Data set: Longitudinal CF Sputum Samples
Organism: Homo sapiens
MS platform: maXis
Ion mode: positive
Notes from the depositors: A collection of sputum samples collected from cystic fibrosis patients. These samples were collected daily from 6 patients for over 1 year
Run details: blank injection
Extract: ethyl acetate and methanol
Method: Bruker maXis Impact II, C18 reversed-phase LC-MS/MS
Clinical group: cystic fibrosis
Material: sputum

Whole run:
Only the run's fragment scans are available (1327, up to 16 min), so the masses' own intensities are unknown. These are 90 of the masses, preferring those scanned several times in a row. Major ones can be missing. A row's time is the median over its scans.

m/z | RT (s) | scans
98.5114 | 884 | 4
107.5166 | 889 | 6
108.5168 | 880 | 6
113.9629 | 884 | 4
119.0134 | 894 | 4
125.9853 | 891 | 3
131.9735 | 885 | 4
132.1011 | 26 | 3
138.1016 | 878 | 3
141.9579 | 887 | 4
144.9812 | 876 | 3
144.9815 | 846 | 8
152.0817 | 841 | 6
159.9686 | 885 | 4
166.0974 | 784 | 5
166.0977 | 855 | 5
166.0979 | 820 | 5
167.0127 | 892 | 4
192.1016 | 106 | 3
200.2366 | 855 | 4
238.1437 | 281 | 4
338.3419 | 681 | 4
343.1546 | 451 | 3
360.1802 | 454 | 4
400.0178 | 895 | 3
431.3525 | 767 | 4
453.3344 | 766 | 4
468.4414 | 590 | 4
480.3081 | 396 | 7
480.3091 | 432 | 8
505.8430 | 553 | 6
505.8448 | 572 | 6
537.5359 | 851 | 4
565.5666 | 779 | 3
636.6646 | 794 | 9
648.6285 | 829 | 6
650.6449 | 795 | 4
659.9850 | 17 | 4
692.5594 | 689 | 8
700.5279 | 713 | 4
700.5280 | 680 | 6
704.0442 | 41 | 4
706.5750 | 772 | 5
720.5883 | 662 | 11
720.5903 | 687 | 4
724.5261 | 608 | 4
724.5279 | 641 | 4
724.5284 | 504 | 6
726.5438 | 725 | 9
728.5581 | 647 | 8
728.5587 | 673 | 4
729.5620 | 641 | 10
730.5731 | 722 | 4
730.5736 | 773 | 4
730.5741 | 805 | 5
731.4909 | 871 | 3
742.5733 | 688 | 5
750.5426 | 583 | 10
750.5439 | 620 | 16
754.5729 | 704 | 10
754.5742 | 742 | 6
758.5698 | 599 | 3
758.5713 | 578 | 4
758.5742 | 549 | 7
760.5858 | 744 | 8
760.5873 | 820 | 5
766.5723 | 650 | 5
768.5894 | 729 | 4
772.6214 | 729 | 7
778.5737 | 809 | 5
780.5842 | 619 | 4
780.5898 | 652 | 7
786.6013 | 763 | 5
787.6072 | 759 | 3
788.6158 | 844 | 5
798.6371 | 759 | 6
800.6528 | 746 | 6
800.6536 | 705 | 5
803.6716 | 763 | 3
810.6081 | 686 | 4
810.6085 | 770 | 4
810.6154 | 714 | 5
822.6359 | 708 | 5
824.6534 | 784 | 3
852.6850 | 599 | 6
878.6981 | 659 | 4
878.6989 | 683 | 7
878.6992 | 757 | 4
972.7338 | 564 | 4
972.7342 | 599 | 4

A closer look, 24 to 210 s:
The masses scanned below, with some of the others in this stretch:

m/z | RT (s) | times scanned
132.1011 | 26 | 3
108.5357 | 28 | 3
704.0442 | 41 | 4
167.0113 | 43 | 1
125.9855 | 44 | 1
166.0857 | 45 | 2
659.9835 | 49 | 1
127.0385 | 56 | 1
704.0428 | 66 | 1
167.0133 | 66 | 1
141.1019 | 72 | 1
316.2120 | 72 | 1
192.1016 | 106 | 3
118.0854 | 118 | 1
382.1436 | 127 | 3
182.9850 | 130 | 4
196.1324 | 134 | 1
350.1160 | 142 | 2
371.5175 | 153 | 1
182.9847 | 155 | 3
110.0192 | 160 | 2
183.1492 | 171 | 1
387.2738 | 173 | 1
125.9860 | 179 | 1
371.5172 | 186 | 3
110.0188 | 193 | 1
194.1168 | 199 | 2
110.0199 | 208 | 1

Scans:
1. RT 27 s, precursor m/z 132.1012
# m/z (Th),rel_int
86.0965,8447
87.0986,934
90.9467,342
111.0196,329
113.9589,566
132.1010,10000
Likely formula C6H13NO2 ([M+H]+, ion C6H14NO2+). Estimated probability 0.98.
Candidates for C6H13NO2 [M+H]+, with the chance of each: Leucine, CC(C)CC(N)C(=O)O 0.36; Isoleucine, CCC(C)C(N)C(=O)O 0.05; none of these 0.59

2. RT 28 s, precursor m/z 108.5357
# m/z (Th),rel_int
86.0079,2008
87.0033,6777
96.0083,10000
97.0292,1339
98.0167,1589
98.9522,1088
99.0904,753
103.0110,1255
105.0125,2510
Not annotated.

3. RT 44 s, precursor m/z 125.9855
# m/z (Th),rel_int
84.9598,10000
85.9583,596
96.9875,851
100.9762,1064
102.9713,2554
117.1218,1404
Probably not a sample metabolite as such: calcium adduct ion, CaC3H4NO2+. Estimated probability 0.65.

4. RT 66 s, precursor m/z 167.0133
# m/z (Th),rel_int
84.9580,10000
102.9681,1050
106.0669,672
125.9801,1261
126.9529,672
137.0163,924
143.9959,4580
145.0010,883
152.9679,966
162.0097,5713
Reads as inorganic or metal-containing ion. Estimated probability 0.80.

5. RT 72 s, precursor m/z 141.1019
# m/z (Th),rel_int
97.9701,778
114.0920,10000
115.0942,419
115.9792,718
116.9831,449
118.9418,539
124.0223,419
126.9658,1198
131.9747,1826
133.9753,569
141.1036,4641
Losses from the precursor: HCN to 114.0920. Likely formula C7H12N2O ([M+H]+, ion C7H13N2O+). Estimated probability 0.73.
Candidates for C7H12N2O [M+H]+, with the chance of each: 4-(2-isocyanoethyl)morpholine, [C-]#[N+]CCN1CCOCC1 0.13; none of these 0.87

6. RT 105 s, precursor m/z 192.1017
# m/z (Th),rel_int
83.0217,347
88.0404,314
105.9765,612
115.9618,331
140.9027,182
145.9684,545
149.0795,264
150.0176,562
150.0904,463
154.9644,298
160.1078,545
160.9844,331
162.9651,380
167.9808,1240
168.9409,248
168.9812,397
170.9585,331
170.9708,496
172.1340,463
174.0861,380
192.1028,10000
Losses from the precursor: C2H2O to 150.0904. Ion formula probably C11H14NO2+.

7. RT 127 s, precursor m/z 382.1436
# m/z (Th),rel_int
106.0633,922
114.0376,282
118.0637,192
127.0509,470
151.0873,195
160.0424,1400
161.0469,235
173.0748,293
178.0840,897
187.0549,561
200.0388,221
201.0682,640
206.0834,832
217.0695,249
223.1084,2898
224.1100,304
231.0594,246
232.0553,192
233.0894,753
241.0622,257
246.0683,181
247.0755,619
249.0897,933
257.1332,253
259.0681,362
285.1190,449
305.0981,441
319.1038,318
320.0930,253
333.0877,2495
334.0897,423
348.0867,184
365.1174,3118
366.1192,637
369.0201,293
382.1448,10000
Losses from the precursor: NH3 to 365.1174. Likely formula C17H23N3O5S ([M+H]+, ion C17H24N3O5S+). Estimated probability 0.80.
Candidates for C17H23N3O5S [M+H]+, with the chance of each: COC(=O)C(NC(=O)C(N)c1ccccc1)C1NC(C(=O)O)C(C)(C)S1 (in silico) 0.08; CC1(C)SC(CC(NC(=O)C(N)c2ccccc2)C(=O)O)NC1C(=O)O 0.05; none of these 0.87

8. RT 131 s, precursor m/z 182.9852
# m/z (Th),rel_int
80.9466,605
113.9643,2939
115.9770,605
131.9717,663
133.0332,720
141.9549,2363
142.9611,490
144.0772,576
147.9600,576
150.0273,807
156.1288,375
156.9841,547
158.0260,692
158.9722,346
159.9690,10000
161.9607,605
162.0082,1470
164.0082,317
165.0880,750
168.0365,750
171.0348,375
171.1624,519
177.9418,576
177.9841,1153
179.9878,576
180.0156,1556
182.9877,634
Reads as inorganic or metal-containing ion. A better scan would help confirm this. Estimated probability 0.78.

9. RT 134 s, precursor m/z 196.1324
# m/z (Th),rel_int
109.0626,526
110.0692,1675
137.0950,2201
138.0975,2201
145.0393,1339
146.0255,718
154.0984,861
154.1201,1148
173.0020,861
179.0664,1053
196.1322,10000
Ion formula probably C11H18NO2+.

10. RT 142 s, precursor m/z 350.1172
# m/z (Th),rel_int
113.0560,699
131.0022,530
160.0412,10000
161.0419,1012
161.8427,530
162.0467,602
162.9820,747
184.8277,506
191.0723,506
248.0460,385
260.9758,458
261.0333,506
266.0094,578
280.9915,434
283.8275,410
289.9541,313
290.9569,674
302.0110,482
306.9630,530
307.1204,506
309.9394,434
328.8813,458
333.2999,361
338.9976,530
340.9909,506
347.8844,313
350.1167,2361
Likely formula C16H19N3O4S ([M+H]+, ion C16H20N3O4S+). A better scan would help confirm this. Estimated probability 0.93.

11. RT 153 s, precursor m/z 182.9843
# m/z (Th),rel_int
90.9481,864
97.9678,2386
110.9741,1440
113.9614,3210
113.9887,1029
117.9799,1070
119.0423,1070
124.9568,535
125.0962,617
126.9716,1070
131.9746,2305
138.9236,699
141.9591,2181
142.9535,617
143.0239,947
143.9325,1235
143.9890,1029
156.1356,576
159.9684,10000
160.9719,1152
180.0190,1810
Reads as inorganic or metal-containing ion. Estimated probability 0.80.

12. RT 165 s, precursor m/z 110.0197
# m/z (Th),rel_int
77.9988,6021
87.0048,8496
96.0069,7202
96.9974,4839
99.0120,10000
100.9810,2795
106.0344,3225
Reads as inorganic or metal-containing ion. A better scan would help confirm this. Estimated probability 0.76.

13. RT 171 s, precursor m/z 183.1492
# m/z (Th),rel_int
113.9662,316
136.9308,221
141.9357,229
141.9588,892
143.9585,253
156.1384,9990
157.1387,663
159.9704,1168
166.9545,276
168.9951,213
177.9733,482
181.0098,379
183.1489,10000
Losses from the precursor: HCN to 156.1384. Likely formula C10H18N2O ([M+H]+, ion C10H19N2O+). A better scan would help confirm this. Estimated probability 0.84.

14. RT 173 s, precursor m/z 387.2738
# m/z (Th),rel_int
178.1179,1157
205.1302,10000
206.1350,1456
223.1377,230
Comes out with scan 13, and the two masses fit one molecule, C10H18N2O, as [M+H]+ there and [2M+Na]+ here. So this ion is probably C20H36N4NaO2+.

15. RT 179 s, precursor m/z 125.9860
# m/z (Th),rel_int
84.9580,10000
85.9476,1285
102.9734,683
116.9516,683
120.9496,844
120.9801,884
Probably not a sample metabolite as such: calcium adduct ion, CaC3H4NO2+. Estimated probability 0.65.

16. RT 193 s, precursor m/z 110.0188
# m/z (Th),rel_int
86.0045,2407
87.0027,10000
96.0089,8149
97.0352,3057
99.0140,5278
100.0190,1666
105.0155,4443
Reads as inorganic or metal-containing ion. Estimated probability 0.81.

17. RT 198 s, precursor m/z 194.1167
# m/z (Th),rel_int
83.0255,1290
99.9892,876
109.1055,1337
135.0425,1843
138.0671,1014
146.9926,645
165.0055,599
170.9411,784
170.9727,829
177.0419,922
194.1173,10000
Losses from the precursor: C3H9N to 135.0425. Ion formula probably C11H16NO2+.

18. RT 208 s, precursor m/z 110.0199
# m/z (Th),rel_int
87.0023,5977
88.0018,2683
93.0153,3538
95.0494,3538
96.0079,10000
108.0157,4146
Reads as inorganic or metal-containing ion. A better scan would help confirm this. Estimated probability 0.79.

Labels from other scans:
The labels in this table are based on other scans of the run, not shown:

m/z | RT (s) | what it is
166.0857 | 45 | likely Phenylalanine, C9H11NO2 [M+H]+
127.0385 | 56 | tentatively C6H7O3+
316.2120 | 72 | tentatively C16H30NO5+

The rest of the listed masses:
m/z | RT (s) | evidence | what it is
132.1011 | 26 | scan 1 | probably C6H13NO2 [M+H]+
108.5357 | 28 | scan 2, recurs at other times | unlabelled (perhaps background, or a peak's tail)
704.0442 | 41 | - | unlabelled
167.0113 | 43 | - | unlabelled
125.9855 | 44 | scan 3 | probably a calcium adduct ion
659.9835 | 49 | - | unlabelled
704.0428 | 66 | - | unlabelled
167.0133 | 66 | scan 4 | probably an inorganic or metal-containing ion
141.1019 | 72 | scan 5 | probably C7H12N2O [M+H]+
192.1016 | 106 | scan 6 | tentatively C11H14NO2+
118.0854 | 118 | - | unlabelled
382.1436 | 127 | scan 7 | probably C17H23N3O5S [M+H]+
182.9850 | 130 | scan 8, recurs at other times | probably an inorganic or metal-containing ion (perhaps background, or a peak's tail)
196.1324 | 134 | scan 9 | tentatively C11H18NO2+
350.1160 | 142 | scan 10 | probably C16H19N3O4S [M+H]+
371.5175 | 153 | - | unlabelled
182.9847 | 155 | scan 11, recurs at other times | probably an inorganic or metal-containing ion (perhaps background, or a peak's tail)
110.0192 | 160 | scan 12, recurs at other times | probably an inorganic or metal-containing ion (perhaps background, or a peak's tail)
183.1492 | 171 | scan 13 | probably C10H18N2O [M+H]+
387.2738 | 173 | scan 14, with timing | probably [2M+Na]+ of the molecule that gives 183.1492 (C10H18N2O)
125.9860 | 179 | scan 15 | probably a calcium adduct ion
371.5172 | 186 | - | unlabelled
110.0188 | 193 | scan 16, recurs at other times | probably an inorganic or metal-containing ion (perhaps background, or a peak's tail)
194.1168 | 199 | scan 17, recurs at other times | tentatively C11H16NO2+ (perhaps background, or a peak's tail)
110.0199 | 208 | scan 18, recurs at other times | probably an inorganic or metal-containing ion (perhaps background, or a peak's tail)

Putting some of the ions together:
- At 171 s, 2 masses probably come from one molecule, C10H18N2O: 183.1492 [M+H]+ and 387.2738 [2M+Na]+.